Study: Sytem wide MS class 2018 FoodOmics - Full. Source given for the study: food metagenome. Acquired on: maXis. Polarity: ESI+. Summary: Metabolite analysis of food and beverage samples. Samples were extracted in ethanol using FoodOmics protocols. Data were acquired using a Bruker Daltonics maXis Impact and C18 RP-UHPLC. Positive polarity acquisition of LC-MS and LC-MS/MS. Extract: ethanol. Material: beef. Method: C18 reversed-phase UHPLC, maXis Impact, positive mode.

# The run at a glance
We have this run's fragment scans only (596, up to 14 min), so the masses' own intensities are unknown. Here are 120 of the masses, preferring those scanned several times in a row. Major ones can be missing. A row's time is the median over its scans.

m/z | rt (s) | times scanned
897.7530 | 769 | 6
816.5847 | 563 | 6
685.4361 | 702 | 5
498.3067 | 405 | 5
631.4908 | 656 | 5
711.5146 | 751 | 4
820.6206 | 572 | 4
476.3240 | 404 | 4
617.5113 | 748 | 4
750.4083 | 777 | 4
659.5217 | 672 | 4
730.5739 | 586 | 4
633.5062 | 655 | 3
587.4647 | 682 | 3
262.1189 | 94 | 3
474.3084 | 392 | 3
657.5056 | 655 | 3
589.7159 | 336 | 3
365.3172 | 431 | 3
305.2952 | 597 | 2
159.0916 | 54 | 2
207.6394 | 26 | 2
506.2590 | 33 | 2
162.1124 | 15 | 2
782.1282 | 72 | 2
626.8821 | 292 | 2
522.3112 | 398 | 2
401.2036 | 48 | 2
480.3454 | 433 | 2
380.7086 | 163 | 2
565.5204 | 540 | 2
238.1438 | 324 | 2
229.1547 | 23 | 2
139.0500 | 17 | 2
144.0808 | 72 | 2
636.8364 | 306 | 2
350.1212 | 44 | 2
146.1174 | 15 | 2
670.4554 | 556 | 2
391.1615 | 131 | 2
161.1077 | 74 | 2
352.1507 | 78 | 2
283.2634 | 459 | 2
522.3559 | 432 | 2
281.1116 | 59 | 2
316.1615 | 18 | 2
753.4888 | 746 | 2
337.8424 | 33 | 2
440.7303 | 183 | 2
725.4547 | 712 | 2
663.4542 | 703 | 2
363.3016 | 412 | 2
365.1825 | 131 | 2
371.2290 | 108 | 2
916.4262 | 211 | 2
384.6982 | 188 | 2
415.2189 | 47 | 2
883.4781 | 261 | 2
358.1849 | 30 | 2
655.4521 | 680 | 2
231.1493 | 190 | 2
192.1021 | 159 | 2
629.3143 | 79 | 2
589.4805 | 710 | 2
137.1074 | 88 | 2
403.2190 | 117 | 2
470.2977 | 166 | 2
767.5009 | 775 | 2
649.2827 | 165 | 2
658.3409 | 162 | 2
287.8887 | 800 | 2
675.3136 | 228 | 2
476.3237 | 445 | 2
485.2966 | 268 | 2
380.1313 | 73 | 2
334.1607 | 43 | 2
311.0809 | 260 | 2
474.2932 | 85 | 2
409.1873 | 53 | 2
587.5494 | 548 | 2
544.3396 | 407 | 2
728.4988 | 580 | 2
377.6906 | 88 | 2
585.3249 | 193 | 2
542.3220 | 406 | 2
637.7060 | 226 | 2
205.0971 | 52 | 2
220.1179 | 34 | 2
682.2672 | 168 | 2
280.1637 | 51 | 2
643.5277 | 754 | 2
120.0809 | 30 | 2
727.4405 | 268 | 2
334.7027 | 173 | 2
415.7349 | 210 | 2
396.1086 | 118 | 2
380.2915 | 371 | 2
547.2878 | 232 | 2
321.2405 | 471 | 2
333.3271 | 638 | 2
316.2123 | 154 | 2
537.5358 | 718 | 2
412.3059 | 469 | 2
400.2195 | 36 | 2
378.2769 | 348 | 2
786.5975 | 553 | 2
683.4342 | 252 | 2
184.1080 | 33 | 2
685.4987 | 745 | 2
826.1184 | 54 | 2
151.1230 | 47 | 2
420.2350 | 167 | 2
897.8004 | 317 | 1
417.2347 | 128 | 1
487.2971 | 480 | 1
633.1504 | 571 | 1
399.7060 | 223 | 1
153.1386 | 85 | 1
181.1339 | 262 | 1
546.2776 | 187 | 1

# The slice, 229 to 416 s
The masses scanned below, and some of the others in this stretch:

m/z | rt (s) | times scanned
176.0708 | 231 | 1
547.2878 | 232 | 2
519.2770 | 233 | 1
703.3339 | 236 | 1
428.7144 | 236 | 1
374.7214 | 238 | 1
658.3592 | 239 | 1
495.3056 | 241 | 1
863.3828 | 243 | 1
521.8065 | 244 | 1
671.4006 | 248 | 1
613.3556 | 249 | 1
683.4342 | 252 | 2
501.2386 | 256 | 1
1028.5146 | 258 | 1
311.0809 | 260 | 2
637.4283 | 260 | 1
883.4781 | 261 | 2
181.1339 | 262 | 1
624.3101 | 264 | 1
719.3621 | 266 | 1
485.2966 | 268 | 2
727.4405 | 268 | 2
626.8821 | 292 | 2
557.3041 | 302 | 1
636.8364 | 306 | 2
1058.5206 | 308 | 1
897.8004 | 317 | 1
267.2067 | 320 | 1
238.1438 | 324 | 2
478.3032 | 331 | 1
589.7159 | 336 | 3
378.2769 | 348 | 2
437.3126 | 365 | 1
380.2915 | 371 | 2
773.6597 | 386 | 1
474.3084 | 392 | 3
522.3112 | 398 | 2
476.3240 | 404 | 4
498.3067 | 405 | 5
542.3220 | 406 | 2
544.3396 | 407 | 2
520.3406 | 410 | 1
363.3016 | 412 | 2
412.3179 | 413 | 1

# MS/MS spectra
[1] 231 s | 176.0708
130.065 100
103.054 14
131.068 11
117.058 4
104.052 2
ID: [M+H]+ of C10H9NO2; best candidate, uncertain: Indole-3-acetic acid, O=C(O)Cc1c[nH]c2ccccc12.
Structure candidates for C10H9NO2 [M+H]+, most likely first: Indole-3-acetic acid, O=C(O)Cc1c[nH]c2ccccc12, p=58%; something else, p=42%
Assigned peaks: m/z 130.065 C9H8N+ (loss of CH2O2); m/z 103.054 C8H7+ (loss of C2H3NO2)

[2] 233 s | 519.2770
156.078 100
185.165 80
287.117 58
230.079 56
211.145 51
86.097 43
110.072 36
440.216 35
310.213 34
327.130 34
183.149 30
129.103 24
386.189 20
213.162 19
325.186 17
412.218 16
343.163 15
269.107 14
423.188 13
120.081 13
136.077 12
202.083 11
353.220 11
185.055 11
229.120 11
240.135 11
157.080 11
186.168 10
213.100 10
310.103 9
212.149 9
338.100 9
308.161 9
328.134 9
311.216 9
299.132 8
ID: Small ions: 129.103 C6H13N2O+, 120.081 C8H10N+, 86.097 C5H12N+. Often a marker: 86.097 (leucine or isoleucine immonium); isomers are possible.

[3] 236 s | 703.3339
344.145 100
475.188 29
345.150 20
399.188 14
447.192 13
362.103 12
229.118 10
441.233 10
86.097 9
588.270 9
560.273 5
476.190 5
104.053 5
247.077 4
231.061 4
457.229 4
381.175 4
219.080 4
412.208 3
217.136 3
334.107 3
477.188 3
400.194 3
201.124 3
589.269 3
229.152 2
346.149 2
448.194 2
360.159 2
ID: Ion C30H51N6O11S+, likely [M+H]+ of C30H50N6O11S; structure open.
Assigned peaks: m/z 588.270 C25H42N5O9S+; m/z 560.273 C27H38N5O8+; m/z 229.118 C10H17N2O4+; m/z 104.053 C4H10NS+; m/z 86.097 C5H12N+

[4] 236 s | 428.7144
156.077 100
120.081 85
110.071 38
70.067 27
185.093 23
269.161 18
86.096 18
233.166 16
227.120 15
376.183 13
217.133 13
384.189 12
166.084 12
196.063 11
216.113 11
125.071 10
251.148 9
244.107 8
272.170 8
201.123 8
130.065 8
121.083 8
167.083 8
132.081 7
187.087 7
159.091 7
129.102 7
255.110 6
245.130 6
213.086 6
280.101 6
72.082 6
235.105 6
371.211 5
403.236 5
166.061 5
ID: Small ions: 156.077 C6H10N3O2+, 132.081 C9H10N+, 130.065 C9H8N+, 125.071 C6H9N2O+, 120.081 C8H10N+, 110.071 C5H8N3+, 86.096 C5H12N+. Often a marker: 120.081 (phenylalanine immonium), 110.071 (histidine immonium), 86.096 (leucine or isoleucine immonium); isomers are possible.

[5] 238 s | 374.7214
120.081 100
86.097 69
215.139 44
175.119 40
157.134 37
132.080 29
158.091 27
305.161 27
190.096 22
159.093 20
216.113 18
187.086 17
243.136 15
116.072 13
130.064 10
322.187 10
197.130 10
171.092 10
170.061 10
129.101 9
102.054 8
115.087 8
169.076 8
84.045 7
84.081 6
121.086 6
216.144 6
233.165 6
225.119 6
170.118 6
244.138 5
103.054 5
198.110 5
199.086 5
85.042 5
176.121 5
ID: Small ions: 171.092 C11H11N2+, 170.118 C9H16NO2+, 157.134 C8H17N2O+, 132.080 C9H10N+, 120.081 C8H10N+, 115.087 C5H11N2O+, 103.054 C8H7+, 84.081 C5H10N+, 84.045 C4H6NO+. Often a marker: 120.081 (phenylalanine immonium); isomers are possible.

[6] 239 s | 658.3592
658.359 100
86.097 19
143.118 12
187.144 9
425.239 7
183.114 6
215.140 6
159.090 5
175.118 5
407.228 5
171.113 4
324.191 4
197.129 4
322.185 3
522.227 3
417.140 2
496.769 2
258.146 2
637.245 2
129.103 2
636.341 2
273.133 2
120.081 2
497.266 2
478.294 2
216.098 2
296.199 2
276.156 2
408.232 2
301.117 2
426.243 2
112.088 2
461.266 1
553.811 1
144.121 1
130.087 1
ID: Small ions: 171.113 C8H15N2O2+, 143.118 C7H15N2O+, 130.087 C6H12NO2+, 129.103 C6H13N2O+, 120.081 C8H10N+, 86.097 C5H12N+. Often a marker: 86.097 (leucine or isoleucine immonium); isomers are possible.

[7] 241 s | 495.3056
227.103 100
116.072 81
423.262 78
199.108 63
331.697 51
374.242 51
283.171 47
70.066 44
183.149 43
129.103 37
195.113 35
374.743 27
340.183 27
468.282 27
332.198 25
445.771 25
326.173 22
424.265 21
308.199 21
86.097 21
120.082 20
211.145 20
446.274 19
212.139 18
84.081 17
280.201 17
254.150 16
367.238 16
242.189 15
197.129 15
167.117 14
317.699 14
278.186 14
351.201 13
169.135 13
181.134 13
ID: Small ions: 129.103 C6H13N2O+, 86.097 C5H12N+, 84.081 C5H10N+. Often a marker: 86.097 (leucine or isoleucine immonium), 84.081 (lysine or pipecolate immonium); isomers are possible.

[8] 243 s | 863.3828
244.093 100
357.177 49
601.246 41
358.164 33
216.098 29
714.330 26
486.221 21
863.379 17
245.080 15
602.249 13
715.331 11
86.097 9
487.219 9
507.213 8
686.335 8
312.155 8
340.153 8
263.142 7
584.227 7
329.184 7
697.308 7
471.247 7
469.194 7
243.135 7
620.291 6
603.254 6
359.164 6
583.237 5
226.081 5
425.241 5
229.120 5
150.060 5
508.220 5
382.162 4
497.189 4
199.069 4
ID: Tentative composition C35H59N8O15S+.
Assigned peaks: m/z 863.379 precursor; m/z 584.227 C26H38N3O10S+; m/z 329.184 C15H21N8O+; m/z 312.155 C14H22N3O5+; m/z 216.098 C8H14N3O4+; m/z 86.097 C5H12N+

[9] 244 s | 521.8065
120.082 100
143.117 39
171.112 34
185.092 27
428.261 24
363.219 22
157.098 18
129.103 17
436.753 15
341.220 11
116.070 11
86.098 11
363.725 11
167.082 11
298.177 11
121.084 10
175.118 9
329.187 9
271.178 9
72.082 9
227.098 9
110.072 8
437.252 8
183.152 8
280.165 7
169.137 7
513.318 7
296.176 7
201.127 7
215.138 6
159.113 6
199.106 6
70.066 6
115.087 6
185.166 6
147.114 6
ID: Small ions: 157.098 C7H13N2O2+, 129.103 C6H13N2O+, 116.070 C5H10NO2+, 115.087 C5H11N2O+, 72.082 C4H10N+.

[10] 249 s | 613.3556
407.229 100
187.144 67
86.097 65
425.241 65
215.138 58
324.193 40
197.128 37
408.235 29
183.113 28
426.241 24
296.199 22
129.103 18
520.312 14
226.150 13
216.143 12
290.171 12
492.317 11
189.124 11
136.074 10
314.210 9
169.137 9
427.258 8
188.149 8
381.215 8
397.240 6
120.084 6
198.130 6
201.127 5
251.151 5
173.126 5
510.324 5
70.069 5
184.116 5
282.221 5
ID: Ion C28H49N6O9+, likely [M+H]+ of C28H48N6O9; structure open.
Assigned peaks: m/z 520.312 C26H42N5O6+ (loss of C2H7NO3); m/z 427.258 C25H35N2O4+; m/z 425.241 C20H33N4O6+; m/z 397.240 C14H33N6O7+; m/z 324.193 C16H26N3O4+; m/z 290.171 C12H24N3O5+; m/z 282.221 C20H28N+; m/z 251.151 C12H19N4O2+; m/z 197.128 C10H17N2O2+; m/z 189.124 C8H17N2O3+; m/z 187.144 C9H19N2O2+; m/z 183.113 C9H15N2O2+; m/z 129.103 C6H13N2O+; m/z 86.097 C5H12N+

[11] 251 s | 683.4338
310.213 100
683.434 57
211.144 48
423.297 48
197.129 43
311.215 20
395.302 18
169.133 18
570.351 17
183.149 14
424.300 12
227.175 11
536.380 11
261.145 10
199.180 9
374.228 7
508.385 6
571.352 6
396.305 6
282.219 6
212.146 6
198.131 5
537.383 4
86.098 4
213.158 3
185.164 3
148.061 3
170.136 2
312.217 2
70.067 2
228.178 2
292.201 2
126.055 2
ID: Ion C33H59N6O9+, likely [M+H]+ of C33H58N6O9; structure open.
Assigned peaks: m/z 683.434 precursor; m/z 570.351 C27H48N5O8+; m/z 310.213 C16H28N3O3+; m/z 282.219 C15H28N3O2+; m/z 261.145 C11H21N2O5+; m/z 211.144 C11H19N2O2+; m/z 197.129 C10H17N2O2+; m/z 183.149 C10H19N2O+; m/z 169.133 C9H17N2O+

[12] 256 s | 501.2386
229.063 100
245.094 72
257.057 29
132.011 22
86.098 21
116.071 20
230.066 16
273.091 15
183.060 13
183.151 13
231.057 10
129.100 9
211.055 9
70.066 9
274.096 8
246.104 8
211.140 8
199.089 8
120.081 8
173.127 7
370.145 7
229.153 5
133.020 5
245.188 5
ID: Small ions: 120.081 C8H10N+, 116.071 C5H10NO2+.

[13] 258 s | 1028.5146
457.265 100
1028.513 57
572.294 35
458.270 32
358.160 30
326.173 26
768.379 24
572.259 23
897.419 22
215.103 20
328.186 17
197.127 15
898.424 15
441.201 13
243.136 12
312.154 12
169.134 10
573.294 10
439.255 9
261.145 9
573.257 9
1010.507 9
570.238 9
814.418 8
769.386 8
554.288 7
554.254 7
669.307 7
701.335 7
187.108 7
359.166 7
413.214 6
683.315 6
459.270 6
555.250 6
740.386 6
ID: Tentative composition C45H74N9O18+.
Assigned peaks: m/z 1028.513 precursor; m/z 1010.507 C45H72N9O17+ (loss of H2O); m/z 898.424 C43H60N7O14+; m/z 897.419 C39H61N8O16+; m/z 573.294 C29H41N4O8+; m/z 328.186 C15H26N3O5+; m/z 312.154 C10H18N9O3+; m/z 243.136 C12H15N6+; m/z 215.103 C9H15N2O4+; m/z 197.127 C8H15N5O+•; m/z 187.108 C8H15N2O3+; m/z 169.134 C9H17N2O+

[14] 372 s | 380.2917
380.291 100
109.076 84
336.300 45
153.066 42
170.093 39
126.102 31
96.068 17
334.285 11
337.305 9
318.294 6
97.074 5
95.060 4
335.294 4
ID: Ion C21H38N3O3+, likely [M+H]+ of C21H37N3O3; structure open.
Structure candidates for C21H37N3O3 [M+H]+, most likely first: CCCCCCCCCCCCCC(=O)NC(Cc1cncn1C)C(=O)O (in silico), p=22%; something else, p=78%
Assigned peaks: m/z 380.291 precursor; m/z 336.300 C20H38N3O+ (loss of CO2); m/z 334.285 C20H36N3O+ (loss of CH2O2); m/z 170.093 C7H12N3O2+; m/z 153.066 C7H9N2O2+; m/z 126.102 C6H12N3+; m/z 109.076 C6H9N2+; m/z 95.060 C5H7N2+

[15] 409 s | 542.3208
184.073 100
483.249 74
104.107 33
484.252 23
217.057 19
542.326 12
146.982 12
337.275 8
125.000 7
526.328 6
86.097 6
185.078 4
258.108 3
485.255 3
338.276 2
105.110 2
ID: Tentative composition C26H50NNaO7P+. Likely class: Glycerophospholipids.
Assigned peaks: m/z 542.326 precursor; m/z 483.249 C23H41NaO7P+ (loss of C3H9N); m/z 337.275 C21H37O3+; m/z 146.982 C2H5NaO4P+; m/z 104.107 C5H14NO+; m/z 86.097 C5H12N+

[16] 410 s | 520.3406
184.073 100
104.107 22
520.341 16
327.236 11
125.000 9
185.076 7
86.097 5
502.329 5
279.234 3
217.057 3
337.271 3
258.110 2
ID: Lipid: LPC 18:2 (C26H50NO7P, [M+H]+).
Assigned peaks: m/z 520.341 precursor; m/z 502.329 C26H49NO6P+ (loss of H2O); m/z 184.073 C5H15NO4P+; m/z 125.000 C2H6O4P+; m/z 104.107 C5H14NO+; m/z 86.097 C5H12N+

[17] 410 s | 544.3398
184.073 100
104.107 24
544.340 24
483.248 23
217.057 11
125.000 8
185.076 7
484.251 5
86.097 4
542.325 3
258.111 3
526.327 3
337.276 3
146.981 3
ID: Likely the lipid LPC 20:4 (C28H50NO7P, [M+H]+).
Assigned peaks: m/z 544.340 precursor; m/z 184.073 C5H15NO4P+; m/z 125.000 C2H6O4P+; m/z 104.107 C5H14NO+

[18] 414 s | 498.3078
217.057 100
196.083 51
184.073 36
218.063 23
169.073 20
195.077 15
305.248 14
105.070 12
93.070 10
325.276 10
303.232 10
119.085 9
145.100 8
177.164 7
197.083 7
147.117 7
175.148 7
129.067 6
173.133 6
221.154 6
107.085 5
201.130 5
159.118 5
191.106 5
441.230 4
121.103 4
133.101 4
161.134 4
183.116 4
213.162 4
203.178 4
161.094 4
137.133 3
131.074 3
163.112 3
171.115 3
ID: Small ions: 173.133 C13H17+, 147.117 C11H15+, 107.085 C8H11+, 105.070 C8H9+, 93.070 C7H9+.

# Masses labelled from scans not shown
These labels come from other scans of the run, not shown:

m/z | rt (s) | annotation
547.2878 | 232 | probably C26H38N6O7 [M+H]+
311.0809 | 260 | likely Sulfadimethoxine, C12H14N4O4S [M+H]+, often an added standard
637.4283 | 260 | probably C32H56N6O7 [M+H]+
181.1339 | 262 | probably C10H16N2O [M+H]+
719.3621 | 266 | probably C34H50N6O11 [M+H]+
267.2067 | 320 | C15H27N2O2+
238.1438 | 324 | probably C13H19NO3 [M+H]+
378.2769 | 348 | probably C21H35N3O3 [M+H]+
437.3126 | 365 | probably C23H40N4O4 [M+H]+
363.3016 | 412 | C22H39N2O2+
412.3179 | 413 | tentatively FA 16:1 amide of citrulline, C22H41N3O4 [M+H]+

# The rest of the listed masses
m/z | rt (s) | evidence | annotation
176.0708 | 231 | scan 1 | tentatively Indole-3-acetic acid, C10H9NO2 [M+H]+
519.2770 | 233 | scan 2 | not assigned
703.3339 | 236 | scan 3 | probably C30H50N6O11S [M+H]+
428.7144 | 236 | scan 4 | not assigned
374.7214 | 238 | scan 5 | not assigned
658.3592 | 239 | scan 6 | not assigned
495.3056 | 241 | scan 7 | not assigned
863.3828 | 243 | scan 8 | tentatively C35H59N8O15S+
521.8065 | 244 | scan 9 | not assigned
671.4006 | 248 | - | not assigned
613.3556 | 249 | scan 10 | probably C28H48N6O9 [M+H]+
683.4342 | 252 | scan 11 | probably C33H58N6O9 [M+H]+
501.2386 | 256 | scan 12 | not assigned
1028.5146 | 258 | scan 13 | tentatively C45H74N9O18+
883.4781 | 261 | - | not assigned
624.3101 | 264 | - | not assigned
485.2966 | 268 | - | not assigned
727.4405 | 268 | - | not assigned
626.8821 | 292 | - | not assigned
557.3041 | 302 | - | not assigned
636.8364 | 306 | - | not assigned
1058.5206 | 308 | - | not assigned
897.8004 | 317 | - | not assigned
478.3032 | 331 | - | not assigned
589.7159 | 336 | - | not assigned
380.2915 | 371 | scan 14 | probably C21H37N3O3 [M+H]+
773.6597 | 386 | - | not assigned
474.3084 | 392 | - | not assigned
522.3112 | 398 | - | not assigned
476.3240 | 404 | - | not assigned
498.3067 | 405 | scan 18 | not assigned
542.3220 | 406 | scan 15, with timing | probably [M+Na]+ of the molecule that gives 520.3406 (LPC 18:2)
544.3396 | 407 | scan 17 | likely LPC 20:4, C28H50NO7P [M+H]+
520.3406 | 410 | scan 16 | LPC 18:2, C26H50NO7P [M+H]+

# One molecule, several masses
- At 410 s, 2 masses probably come from one molecule, LPC 18:2 (C26H50NO7P): 520.3406 [M+H]+ and 542.3220 [M+Na]+.